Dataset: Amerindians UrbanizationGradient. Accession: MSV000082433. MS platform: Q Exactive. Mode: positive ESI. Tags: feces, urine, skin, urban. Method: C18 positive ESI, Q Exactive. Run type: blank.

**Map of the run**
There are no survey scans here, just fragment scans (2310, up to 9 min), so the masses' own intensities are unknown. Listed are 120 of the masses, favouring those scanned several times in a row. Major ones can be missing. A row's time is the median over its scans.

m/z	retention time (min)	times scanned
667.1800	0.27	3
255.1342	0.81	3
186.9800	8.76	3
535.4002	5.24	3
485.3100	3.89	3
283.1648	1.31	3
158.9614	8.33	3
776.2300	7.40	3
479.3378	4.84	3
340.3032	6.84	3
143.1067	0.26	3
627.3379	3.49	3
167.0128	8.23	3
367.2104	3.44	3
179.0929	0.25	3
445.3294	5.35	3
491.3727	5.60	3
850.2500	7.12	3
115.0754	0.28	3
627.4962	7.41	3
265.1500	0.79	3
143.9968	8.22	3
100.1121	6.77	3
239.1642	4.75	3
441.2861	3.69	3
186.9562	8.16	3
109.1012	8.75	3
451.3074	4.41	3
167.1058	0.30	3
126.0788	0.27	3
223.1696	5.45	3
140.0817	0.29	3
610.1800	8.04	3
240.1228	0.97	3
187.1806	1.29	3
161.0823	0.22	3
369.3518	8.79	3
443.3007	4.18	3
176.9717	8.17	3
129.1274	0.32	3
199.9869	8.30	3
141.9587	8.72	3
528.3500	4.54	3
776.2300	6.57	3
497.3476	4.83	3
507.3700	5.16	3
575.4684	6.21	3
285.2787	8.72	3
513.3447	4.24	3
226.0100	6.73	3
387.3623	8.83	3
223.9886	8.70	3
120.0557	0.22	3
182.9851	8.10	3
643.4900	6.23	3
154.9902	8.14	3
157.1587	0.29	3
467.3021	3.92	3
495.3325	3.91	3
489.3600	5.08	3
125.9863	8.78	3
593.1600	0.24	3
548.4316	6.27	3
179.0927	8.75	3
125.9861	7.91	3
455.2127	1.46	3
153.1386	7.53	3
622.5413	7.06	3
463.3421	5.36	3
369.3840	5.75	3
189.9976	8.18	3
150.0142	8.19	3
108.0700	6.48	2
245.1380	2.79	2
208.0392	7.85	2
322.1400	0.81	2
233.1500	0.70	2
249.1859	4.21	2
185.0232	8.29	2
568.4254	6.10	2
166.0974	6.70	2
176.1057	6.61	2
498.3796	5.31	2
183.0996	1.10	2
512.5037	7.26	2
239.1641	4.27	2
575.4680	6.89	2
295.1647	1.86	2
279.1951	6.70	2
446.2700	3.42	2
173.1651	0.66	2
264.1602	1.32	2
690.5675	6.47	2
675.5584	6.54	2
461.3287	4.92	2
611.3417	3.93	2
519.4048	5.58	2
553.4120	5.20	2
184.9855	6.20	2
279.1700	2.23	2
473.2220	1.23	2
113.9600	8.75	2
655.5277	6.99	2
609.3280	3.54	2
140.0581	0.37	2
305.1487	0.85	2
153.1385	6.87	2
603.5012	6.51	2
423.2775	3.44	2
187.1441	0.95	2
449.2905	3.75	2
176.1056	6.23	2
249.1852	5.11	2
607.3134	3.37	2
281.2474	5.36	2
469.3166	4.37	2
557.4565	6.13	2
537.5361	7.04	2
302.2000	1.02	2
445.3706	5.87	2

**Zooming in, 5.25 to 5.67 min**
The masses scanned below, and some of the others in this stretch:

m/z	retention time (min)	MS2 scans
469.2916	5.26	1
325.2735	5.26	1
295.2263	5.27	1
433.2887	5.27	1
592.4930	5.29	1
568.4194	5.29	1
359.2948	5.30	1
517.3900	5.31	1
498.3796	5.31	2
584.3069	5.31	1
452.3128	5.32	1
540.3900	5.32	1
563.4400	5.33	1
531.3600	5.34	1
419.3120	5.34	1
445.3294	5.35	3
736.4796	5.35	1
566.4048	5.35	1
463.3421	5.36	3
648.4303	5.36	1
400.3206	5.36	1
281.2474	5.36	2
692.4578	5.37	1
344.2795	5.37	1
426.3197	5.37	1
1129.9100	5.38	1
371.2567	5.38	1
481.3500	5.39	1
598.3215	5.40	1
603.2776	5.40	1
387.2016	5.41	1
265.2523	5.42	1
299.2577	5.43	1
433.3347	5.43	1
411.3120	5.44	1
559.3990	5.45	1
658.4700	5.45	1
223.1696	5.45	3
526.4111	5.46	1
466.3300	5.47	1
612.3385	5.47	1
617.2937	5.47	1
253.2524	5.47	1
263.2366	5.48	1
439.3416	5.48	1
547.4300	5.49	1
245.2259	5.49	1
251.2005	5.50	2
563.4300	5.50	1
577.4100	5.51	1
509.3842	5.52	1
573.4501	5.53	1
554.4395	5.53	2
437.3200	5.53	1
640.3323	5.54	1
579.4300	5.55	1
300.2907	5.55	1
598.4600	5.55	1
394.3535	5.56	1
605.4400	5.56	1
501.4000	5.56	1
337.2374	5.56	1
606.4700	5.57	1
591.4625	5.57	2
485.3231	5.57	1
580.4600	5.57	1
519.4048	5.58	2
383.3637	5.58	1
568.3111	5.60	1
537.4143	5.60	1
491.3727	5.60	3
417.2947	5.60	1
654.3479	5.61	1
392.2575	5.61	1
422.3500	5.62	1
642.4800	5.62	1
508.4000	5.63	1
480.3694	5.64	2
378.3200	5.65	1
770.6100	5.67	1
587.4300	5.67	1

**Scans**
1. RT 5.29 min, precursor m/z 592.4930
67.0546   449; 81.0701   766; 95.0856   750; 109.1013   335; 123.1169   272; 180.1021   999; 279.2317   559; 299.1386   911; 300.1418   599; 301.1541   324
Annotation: The ion is C36H66NO5+. Estimated probability 0.96.
Assigned peaks: 67.0546 C5H7+; 81.0701 C6H9+; 95.0856 C7H11+; 109.1013 C8H13+; 123.1169 C9H15+; 180.1021 C10H14NO2+; 279.2317 C18H31O2+

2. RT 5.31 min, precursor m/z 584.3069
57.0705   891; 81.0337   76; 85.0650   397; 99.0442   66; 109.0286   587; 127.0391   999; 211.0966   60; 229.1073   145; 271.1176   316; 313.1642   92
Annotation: C29H46NO11+; most likely C29H42O11 as [M+NH4]+. No structure assigned. Estimated probability 0.97.
Assigned peaks: 57.0705 C4H9+; 81.0337 C5H5O+; 85.0650 C5H9O+; 99.0442 C5H7O2+; 109.0286 C6H5O2+; 127.0391 C6H7O3+; 211.0966 C11H15O4+; 229.1073 C11H17O5+; 271.1176 C13H19O6+; 313.1642 C16H25O6+

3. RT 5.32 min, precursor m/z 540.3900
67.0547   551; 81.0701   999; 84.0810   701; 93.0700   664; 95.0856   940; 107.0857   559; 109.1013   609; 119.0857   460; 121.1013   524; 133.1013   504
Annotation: The ion is C30H54NO7+. Estimated probability 0.94.
Assigned peaks: 67.0547 C5H7+; 81.0701 C6H9+; 93.0700 C7H9+; 95.0856 C7H11+; 107.0857 C8H11+; 109.1013 C8H13+; 119.0857 C9H11+

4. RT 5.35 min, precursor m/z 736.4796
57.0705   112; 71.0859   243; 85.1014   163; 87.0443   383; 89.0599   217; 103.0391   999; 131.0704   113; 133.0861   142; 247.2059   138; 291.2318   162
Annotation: C37H70NO13+; most likely C37H66O13 as [M+NH4]+. No structure assigned. Estimated probability 0.98.
Structure candidates for C37H66O13 [M+NH4]+, most likely first: CCCCCCCCCc1ccc(OCCOCCOCCOCCOCCOCCOCCOCCOCCOCCOCC(=O)O)cc1, p=0.45; CCC(C)CCC(CC)c1ccc(OCCOCCOCCOCCOCCOCCOCCOCCOCCOCCOCC(=O)O)cc1, p=0.07; something else, p=0.48
Assigned peaks: 57.0705 C4H9+; 71.0859 C5H11+; 85.1014 C6H13+; 87.0443 C4H7O2+; 89.0599 C4H9O2+; 103.0391 C4H7O3+; 131.0704 C6H11O3+; 247.2059 C17H27O+; 291.2318 C19H31O2+

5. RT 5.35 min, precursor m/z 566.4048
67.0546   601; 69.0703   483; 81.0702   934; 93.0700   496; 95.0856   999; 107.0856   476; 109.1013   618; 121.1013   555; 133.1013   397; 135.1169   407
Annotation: Best ion formula, uncertain: C32H56NO7+. Estimated probability 0.84.
Assigned peaks: 67.0546 C5H7+; 69.0703 C5H9+; 81.0702 C6H9+; 93.0700 C7H9+; 95.0856 C7H11+; 107.0856 C8H11+; 109.1013 C8H13+; 135.1169 C10H15+

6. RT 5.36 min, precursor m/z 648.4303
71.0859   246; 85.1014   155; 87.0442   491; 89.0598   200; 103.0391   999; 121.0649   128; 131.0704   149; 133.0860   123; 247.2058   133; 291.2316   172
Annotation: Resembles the [M+NH4]+ spectrum of Nonoxynol-9 (CCCCCCCCCc1ccc(OCCOCCOCCOCCOCCOCCOCCOCCOCCO)cc1, m/z 634.4525); the precursor differs by +O -H2. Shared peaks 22, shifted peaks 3. Likely C33H58O11, observed as [M+NH4]+. Likely change: CH2 oxidized to a carbonyl. Treat the relationship as a lead only.
Assigned peaks: 71.0859 C5H11+; 85.1014 C6H13+; 87.0442 C4H7O2+; 89.0598 C4H9O2+; 103.0391 C4H7O3+; 121.0649 C8H9O+; 131.0704 C6H11O3+; 247.2058 C17H27O+; 291.2316 C19H31O2+

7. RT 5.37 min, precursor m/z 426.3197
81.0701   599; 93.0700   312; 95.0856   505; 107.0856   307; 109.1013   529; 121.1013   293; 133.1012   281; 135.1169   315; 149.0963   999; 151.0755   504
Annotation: Best ion formula, uncertain: C24H44NO5+. Estimated probability 0.86.
Assigned peaks: 81.0701 C6H9+; 93.0700 C7H9+; 95.0856 C7H11+; 107.0856 C8H11+; 109.1013 C8H13+; 135.1169 C10H15+; 149.0963 C10H13O+; 151.0755 C9H11O2+

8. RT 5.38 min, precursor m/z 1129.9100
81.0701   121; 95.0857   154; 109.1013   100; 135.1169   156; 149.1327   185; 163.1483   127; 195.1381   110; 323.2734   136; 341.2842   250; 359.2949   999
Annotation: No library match. No confident formula. By mass alone: 163.1483 C12H19+, 149.1327 C11H17+, 135.1169 C10H15+, 109.1013 C8H13+, 95.0857 C7H11+, 81.0701 C6H9+.

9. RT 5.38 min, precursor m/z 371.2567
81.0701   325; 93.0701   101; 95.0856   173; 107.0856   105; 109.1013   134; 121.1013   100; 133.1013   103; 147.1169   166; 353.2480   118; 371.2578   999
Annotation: Level 3: related to the [M+H-H2O]+ ion of Deoxycholic acid, CC(CCC(=O)O)C1CCC2C3CCC4CC(O)CCC4(C)C3CC(O)C12C, with -H4 (-4.0313 Da). (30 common, 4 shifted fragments) That gives C24H35O3+. The scaffold is a hypothesis.
Assigned peaks: 81.0701 C6H9+; 93.0701 C7H9+; 95.0856 C7H11+; 107.0856 C8H11+; 109.1013 C8H13+; 147.1169 C11H15+; 353.2480 C24H33O2+ (loss of H2O); 371.2578 precursor

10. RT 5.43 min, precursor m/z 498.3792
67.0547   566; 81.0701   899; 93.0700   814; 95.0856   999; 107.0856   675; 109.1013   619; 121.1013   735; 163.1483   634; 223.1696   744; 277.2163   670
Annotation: The ion is C28H52NO6+. Estimated probability 0.92.
Assigned peaks: 67.0547 C5H7+; 81.0701 C6H9+; 93.0700 C7H9+; 95.0856 C7H11+; 107.0856 C8H11+; 109.1013 C8H13+; 163.1483 C12H19+; 223.1696 C14H23O2+; 277.2163 C18H29O2+

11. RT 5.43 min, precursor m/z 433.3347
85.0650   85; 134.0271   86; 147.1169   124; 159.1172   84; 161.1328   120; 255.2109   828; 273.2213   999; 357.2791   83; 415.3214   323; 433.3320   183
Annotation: C27H45O4+; most likely C27H44O4 as [M+H]+. No structure assigned. Estimated probability 0.96.
Assigned peaks: 85.0650 C5H9O+; 147.1169 C11H15+; 159.1172 C12H15+; 161.1328 C12H17+; 255.2109 C19H27+; 273.2213 C19H29O+; 357.2791 C24H37O2+ (loss of C3H8O2); 415.3214 C27H43O3+ (loss of H2O); 433.3320 precursor

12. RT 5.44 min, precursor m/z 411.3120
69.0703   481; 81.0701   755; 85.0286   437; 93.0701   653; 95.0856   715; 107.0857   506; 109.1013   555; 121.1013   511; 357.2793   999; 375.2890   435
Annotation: Best ion formula, uncertain: C24H43O5+. Another ion of the same compound would help confirm this. Estimated probability 0.59.
Assigned peaks: 69.0703 C5H9+; 81.0701 C6H9+; 85.0286 C4H5O2+; 93.0701 C7H9+; 95.0856 C7H11+; 107.0857 C8H11+; 109.1013 C8H13+; 357.2793 C24H37O2+ (loss of 3 H2O); 375.2890 C24H39O3+ (loss of 2 H2O)

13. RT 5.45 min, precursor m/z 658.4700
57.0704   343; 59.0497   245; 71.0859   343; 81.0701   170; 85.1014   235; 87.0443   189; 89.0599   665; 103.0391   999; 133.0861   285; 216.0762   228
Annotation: C32H68NO12+; most likely C32H64O12 as [M+NH4]+. No structure assigned. Estimated probability 0.98. Likely class: Carboxylic acids and derivatives.
Structure candidates for C32H64O12 [M+NH4]+, most likely first: CCCCCCCCCCCCOCCOCCOCCOCCOCCOCCOCCOCCOCCOCC(=O)O, p=0.18; something else, p=0.82
Assigned peaks: 57.0704 C4H9+; 59.0497 C3H7O+; 71.0859 C5H11+; 81.0701 C6H9+; 85.1014 C6H13+; 87.0443 C4H7O2+; 89.0599 C4H9O2+; 103.0391 C4H7O3+

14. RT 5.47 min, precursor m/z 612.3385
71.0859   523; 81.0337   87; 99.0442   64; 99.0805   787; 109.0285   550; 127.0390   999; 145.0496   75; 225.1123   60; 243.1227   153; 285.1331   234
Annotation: C31H50NO11+; most likely C31H46O11 as [M+NH4]+. No structure assigned. Estimated probability 0.82.
Assigned peaks: 71.0859 C5H11+; 81.0337 C5H5O+; 99.0442 C5H7O2+; 99.0805 C6H11O+; 109.0285 C6H5O2+; 127.0390 C6H7O3+; 145.0496 C6H9O4+; 225.1123 C12H17O4+; 243.1227 C12H19O5+; 285.1331 C14H21O6+

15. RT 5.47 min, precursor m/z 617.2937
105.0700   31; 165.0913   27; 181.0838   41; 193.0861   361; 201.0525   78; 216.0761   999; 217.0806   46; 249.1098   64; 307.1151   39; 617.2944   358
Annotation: Comes out with scan 14, and together they fit one molecule, C31H46O11, as [M+NH4]+ there and [M+Na]+ here. The ion is then C31H46NaO11+.
Assigned peaks: 181.0838 C8H14NaO3+; 193.0861 C11H13O3+; 201.0525 C10H10NaO3+; 216.0761 C11H13NaO3+•; 249.1098 C12H18NaO4+; 617.2944 precursor

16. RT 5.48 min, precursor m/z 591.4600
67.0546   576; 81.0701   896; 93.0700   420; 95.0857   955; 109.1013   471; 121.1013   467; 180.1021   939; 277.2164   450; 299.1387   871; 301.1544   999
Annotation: C36H63O6+; most likely C36H62O6 as [M+H]+. No structure assigned. Estimated probability 0.70.
Structure candidates for C36H62O6 [M+H]+, most likely first: CCCCCC1OC1CC=CCCCCCCC(C(=O)O)C(CCCCCCC=CCC1OC1CCCCC)C(=O)O, p=0.16; something else, p=0.84
Assigned peaks: 67.0546 C5H7+; 81.0701 C6H9+; 93.0700 C7H9+; 95.0857 C7H11+; 109.1013 C8H13+; 277.2164 C18H29O2+

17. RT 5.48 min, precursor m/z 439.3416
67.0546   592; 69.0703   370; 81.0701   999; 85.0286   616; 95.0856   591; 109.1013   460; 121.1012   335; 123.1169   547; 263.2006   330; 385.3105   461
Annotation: Best ion formula, uncertain: C26H47O5+. Estimated probability 0.64.
Assigned peaks: 67.0546 C5H7+; 69.0703 C5H9+; 81.0701 C6H9+; 85.0286 C4H5O2+; 95.0856 C7H11+; 109.1013 C8H13+; 123.1169 C9H15+; 263.2006 C17H27O2+; 385.3105 C26H41O2+ (loss of 3 H2O)

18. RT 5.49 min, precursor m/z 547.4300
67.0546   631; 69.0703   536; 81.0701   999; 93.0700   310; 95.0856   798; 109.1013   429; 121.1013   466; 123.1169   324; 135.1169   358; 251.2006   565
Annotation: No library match. No confident formula. By mass alone: 135.1169 C10H15+, 123.1169 C9H15+, 109.1013 C8H13+, 95.0856 C7H11+, 93.0700 C7H9+, 81.0701 C6H9+, 69.0703 C5H9+, 67.0546 C5H7+.

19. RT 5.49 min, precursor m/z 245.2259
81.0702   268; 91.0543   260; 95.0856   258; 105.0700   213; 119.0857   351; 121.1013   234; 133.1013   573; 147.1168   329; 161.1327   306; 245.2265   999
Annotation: The ion is C18H29+. Estimated probability 1.00.
Assigned peaks: 81.0702 C6H9+; 91.0543 C7H7+; 95.0856 C7H11+; 105.0700 C8H9+; 119.0857 C9H11+; 147.1168 C11H15+ (loss of C7H14); 161.1327 C12H17+ (loss of C6H12); 245.2265 precursor

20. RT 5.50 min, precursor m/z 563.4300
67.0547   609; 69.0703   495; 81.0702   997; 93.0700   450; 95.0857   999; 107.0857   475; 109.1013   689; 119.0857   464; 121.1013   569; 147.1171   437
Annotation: The ion is C34H59O6+. Estimated probability 0.92.
Assigned peaks: 67.0547 C5H7+; 69.0703 C5H9+; 81.0702 C6H9+; 93.0700 C7H9+; 95.0857 C7H11+; 107.0857 C8H11+; 109.1013 C8H13+; 119.0857 C9H11+; 147.1171 C11H15+

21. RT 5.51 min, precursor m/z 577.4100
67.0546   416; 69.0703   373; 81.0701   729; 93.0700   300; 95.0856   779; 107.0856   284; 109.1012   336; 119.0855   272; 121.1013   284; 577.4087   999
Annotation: Best ion formula, uncertain: C34H57O7+. Estimated probability 0.70.
Assigned peaks: 67.0546 C5H7+; 69.0703 C5H9+; 81.0701 C6H9+; 93.0700 C7H9+; 95.0856 C7H11+; 107.0856 C8H11+; 109.1012 C8H13+; 119.0855 C9H11+; 577.4087 precursor

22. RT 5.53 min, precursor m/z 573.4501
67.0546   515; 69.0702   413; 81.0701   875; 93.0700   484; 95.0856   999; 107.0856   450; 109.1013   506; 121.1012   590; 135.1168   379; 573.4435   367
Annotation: Appears at about the same time as scan 16, and the two masses fit one molecule, C36H62O6, as [M+H]+ there and [M+H-H2O]+ here. So this ion is probably C36H61O5+.
Assigned peaks: 67.0546 C5H7+; 69.0702 C5H9+; 81.0701 C6H9+; 93.0700 C7H9+; 95.0856 C7H11+; 107.0856 C8H11+; 109.1013 C8H13+; 135.1168 C10H15+

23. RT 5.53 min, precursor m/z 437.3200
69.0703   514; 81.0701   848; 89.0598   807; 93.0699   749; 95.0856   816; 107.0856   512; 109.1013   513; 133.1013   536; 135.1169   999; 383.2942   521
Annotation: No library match. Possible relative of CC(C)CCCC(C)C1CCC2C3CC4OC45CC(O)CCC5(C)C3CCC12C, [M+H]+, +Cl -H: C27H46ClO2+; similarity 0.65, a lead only. No confident formula. By mass alone: 135.1169 C10H15+, 109.1013 C8H13+, 107.0856 C8H11+, 95.0856 C7H11+, 93.0699 C7H9+, 89.0598 C4H9O2+, 81.0701 C6H9+, 69.0703 C5H9+.

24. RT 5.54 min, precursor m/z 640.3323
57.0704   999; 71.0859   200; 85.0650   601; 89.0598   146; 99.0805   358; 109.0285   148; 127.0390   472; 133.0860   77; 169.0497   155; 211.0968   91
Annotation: Best ion formula, uncertain: C32H50NO12+. The call may need more than this one scan. Estimated probability 0.51.
Structure candidates for C32H46O12 [M+NH4]+, most likely first: thapsigargicin, CC=C(C)C(=O)OC1C(C)=C2C(C1OC(=O)CCCCC)C(C)(OC(C)=O)CC(OC(=O)CCC)C1(O)C2OC(=O)C1(C)O, p=0.17; CC=C(C)C(=O)OC1C(C)=C2C(C1OC(=O)CCCC)C(C)(OC(C)=O)CC(OC(=O)C(C)CC)C1(O)C2OC(=O)C1(C)O, p=0.03; something else, p=0.80
Assigned peaks: 57.0704 C4H9+; 71.0859 C5H11+; 85.0650 C5H9O+; 89.0598 C4H9O2+; 99.0805 C6H11O+; 109.0285 C6H5O2+; 127.0390 C6H7O3+; 169.0497 C8H9O4+; 211.0968 C11H15O4+

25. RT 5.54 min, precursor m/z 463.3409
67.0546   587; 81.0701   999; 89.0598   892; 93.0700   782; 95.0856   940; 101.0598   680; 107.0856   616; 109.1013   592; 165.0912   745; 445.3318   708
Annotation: The ion is C28H47O5+. Estimated probability 0.95.
Assigned peaks: 67.0546 C5H7+; 81.0701 C6H9+; 93.0700 C7H9+; 95.0856 C7H11+; 101.0598 C5H9O2+; 107.0856 C8H11+; 109.1013 C8H13+; 165.0912 C10H13O2+; 445.3318 C28H45O4+ (loss of H2O)

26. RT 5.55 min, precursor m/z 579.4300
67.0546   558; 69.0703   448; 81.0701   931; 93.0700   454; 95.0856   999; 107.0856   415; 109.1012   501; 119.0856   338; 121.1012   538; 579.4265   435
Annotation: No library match. No confident formula. By mass alone: 119.0856 C9H11+, 109.1012 C8H13+, 107.0856 C8H11+, 95.0856 C7H11+, 93.0700 C7H9+, 81.0701 C6H9+, 69.0703 C5H9+, 67.0546 C5H7+.

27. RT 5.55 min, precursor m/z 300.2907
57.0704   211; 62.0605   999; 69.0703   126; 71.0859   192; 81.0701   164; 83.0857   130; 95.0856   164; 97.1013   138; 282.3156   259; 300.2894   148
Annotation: Fragments are those of a N-acylethanolamine. Mass fits NAE 16:0, C18H37NO2, as [M+H]+. Branching and the place of the chain on the backbone are not determined.
Assigned peaks: 57.0704 C4H9+; 62.0605 C2H8NO+; 69.0703 C5H9+; 71.0859 C5H11+; 81.0701 C6H9+; 83.0857 C6H11+; 95.0856 C7H11+; 97.1013 C7H13+; 300.2894 precursor

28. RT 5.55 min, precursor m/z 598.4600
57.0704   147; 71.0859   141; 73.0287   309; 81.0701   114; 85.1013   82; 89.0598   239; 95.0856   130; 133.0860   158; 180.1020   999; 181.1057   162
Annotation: C31H65O10+; most likely C31H64O10 as [M+H]+. No structure assigned. The selected precursor is its M+1 isotope peak. Estimated probability 0.76.

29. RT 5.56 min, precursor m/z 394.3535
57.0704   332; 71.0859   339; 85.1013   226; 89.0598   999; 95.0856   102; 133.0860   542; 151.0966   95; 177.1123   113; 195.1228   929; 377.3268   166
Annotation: C21H48NO5+; most likely C21H44O5 as [M+NH4]+. No structure assigned. Estimated probability 0.96. Likely class: Organooxygen compounds.
Assigned peaks: 57.0704 C4H9+; 71.0859 C5H11+; 85.1013 C6H13+; 95.0856 C7H11+; 151.0966 C6H15O4+; 195.1228 C8H19O5+; 377.3268 C21H45O5+ (loss of NH3)

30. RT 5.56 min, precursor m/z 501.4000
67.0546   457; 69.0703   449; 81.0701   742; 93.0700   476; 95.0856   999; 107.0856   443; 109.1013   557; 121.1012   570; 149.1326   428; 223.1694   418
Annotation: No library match. Candidate ion formulas, none certain: C26H53N4O5+, score 0.09. By mass alone: 149.1326 C11H17+, 109.1013 C8H13+, 107.0856 C8H11+, 95.0856 C7H11+, 93.0700 C7H9+, 81.0701 C6H9+, 69.0703 C5H9+, 67.0546 C5H7+.

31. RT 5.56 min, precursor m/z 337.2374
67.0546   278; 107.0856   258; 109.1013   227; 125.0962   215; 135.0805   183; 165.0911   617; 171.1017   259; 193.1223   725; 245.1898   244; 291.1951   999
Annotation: Tentatively the lipid FA 18:4;O2 ethyl ester (C20H32O4, [M+H]+). Estimated probability 0.50.
Assigned peaks: 67.0546 C5H7+; 107.0856 C8H11+; 109.1013 C8H13+; 125.0962 C8H13O+; 135.0805 C9H11O+; 165.0911 C10H13O2+; 171.1017 C9H15O3+; 193.1223 C12H17O2+; 245.1898 C17H25O+ (loss of C3H8O3); 291.1951 C18H27O3+ (loss of C2H6O)

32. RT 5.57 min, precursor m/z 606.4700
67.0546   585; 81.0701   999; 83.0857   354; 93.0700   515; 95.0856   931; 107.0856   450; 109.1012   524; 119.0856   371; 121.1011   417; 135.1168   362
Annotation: Tentatively the lipid FA 18:3;O (C18H30O3, [2M+NH4]+). Another ion of the same compound would help confirm this. Estimated probability 0.54.
Assigned peaks: 67.0546 C5H7+; 81.0701 C6H9+; 83.0857 C6H11+; 93.0700 C7H9+; 95.0856 C7H11+; 107.0856 C8H11+; 109.1012 C8H13+; 119.0856 C9H11+; 135.1168 C10H15+

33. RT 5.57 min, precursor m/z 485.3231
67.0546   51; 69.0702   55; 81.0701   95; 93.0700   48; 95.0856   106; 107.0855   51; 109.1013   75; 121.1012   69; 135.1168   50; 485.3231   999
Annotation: Best ion formula, uncertain: C30H45O5+. This scan alone may not settle the call. Estimated probability 0.80.
Assigned peaks: 67.0546 C5H7+; 69.0702 C5H9+; 81.0701 C6H9+; 93.0700 C7H9+; 95.0856 C7H11+; 107.0855 C8H11+; 109.1013 C8H13+; 135.1168 C10H15+; 485.3231 precursor

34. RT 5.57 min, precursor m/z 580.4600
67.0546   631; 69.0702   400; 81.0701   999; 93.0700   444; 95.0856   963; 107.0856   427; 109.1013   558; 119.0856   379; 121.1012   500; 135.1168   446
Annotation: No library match. Candidate ion formulas, none certain: C34H62NO6+, score 0.25. By mass alone: 135.1168 C10H15+, 119.0856 C9H11+, 109.1013 C8H13+, 107.0856 C8H11+, 95.0856 C7H11+, 93.0700 C7H9+, 81.0701 C6H9+, 69.0702 C5H9+, 67.0546 C5H7+.

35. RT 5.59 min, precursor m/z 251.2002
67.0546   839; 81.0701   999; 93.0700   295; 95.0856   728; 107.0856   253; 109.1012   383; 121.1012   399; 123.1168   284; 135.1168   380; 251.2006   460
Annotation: The ion is C16H27O2+. Estimated probability 1.00. Likely class: Fatty Acyls.
Assigned peaks: 67.0546 C5H7+; 81.0701 C6H9+; 93.0700 C7H9+; 95.0856 C7H11+; 107.0856 C8H11+; 109.1012 C8H13+; 123.1168 C9H15+; 135.1168 C10H15+; 251.2006 precursor

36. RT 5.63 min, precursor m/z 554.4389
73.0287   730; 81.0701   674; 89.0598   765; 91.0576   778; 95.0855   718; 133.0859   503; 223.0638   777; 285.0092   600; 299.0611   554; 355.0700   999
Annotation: C32H60NO6+; most likely C32H56O6 as [M+NH4]+. No structure assigned. This scan alone may not settle the call. Estimated probability 0.80.
Assigned peaks: 73.0287 C3H5O2+; 81.0701 C6H9+; 95.0855 C7H11+

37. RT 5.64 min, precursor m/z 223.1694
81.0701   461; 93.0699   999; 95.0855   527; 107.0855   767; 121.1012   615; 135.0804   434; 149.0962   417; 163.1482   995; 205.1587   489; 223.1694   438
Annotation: The ion is C14H23O2+. Estimated probability 1.00.
Assigned peaks: 81.0701 C6H9+; 93.0699 C7H9+; 95.0855 C7H11+; 107.0855 C8H11+; 135.0804 C9H11O+ (loss of C5H12O); 149.0962 C10H13O+ (loss of C4H10O); 163.1482 C12H19+ (loss of C2H4O2); 205.1587 C14H21O+ (loss of H2O); 223.1694 precursor

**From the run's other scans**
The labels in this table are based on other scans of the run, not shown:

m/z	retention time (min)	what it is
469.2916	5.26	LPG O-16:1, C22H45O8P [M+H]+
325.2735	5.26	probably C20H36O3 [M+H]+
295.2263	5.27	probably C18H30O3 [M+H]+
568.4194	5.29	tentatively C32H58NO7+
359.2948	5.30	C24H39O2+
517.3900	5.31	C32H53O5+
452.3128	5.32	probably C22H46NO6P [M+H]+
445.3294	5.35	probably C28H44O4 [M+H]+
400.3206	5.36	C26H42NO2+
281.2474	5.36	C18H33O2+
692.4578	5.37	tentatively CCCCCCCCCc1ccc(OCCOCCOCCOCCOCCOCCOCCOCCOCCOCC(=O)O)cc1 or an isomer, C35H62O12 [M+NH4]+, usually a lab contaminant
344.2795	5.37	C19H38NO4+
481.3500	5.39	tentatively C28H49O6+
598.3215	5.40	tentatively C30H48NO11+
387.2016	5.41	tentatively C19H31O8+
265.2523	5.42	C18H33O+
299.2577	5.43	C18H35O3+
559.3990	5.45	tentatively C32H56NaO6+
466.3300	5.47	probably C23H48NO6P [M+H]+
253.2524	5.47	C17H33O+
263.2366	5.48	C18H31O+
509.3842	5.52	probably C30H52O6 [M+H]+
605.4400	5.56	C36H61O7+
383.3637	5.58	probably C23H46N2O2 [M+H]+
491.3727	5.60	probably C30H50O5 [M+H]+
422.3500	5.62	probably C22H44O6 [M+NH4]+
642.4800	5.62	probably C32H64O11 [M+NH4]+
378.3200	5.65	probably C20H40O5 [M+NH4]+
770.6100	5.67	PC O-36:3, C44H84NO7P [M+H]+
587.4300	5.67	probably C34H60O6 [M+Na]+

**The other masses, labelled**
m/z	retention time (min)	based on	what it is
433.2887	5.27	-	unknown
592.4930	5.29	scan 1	C36H66NO5+
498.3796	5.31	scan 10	C28H52NO6+
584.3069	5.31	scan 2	probably C29H42O11 [M+NH4]+
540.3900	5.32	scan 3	C30H54NO7+
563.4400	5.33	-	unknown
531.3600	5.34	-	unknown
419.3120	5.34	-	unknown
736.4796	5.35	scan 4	probably C37H66O13 [M+NH4]+
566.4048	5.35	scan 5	tentatively C32H56NO7+
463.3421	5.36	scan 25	C28H47O5+
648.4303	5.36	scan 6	probably C33H58O11 [M+NH4]+
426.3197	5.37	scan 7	tentatively C24H44NO5+
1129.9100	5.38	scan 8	unknown
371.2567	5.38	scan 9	C24H35O3+
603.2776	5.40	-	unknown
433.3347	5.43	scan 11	probably C27H44O4 [M+H]+
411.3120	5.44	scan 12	tentatively C24H43O5+
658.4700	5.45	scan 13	probably C32H64O12 [M+NH4]+
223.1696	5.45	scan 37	C14H23O2+
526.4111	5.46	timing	probably [M+NH4]+ of the molecule that gives 509.3842 (C30H52O6)
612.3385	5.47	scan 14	probably C31H46O11 [M+NH4]+
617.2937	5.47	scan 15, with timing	probably [M+Na]+ of the molecule that gives 612.3385 (C31H46O11)
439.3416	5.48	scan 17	tentatively C26H47O5+
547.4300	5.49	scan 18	unknown
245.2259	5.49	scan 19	C18H29+
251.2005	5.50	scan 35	C16H27O2+
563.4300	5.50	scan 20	C34H59O6+
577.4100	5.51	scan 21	tentatively C34H57O7+
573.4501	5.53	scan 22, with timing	probably [M+H-H2O]+ of the molecule that gives 591.4625 (C36H62O6)
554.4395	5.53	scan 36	probably C32H56O6 [M+NH4]+
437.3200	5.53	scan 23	unknown
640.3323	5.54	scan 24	tentatively C32H50NO12+
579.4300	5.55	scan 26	unknown
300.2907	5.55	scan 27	NAE 16:0, C18H37NO2 [M+H]+
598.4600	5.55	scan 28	perhaps an isotope peak of C31H65O10+
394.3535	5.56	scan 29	probably C21H44O5 [M+NH4]+
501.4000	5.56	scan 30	unknown
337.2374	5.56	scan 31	tentatively FA 18:4;O2 ethyl ester, C20H32O4 [M+H]+
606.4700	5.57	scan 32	tentatively FA 18:3;O, C18H30O3 [2M+NH4]+
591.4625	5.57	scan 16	probably C36H62O6 [M+H]+
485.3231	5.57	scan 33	tentatively C30H45O5+
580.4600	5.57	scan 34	unknown
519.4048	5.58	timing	probably [M+H-H2O]+ of the molecule that gives 554.4395 (C32H56O6)
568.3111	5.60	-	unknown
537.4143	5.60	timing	probably [M+H]+ of the molecule that gives 554.4395 (C32H56O6)
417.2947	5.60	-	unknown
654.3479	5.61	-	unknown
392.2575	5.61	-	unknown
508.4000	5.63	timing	probably [M+NH4]+ of the molecule that gives 491.3727 (C30H50O5)
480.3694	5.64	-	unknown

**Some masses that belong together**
- At 5.47 min, 2 masses probably come from one molecule, C31H46O11: 612.3385 [M+NH4]+ and 617.2937 [M+Na]+.
- At 5.52 min, 2 masses probably come from one molecule, C30H52O6: 509.3842 [M+H]+ and 526.4111 [M+NH4]+.
- At 5.53 min, 3 masses probably come from one molecule, C32H56O6: 554.4395 [M+NH4]+, 537.4143 [M+H]+ and 519.4048 [M+H-H2O]+.
- At 5.57 min, 2 masses probably come from one molecule, C36H62O6: 591.4625 [M+H]+ and 573.4501 [M+H-H2O]+.
- At 5.60 min, 2 masses probably come from one molecule, C30H50O5: 491.3727 [M+H]+ and 508.4000 [M+NH4]+.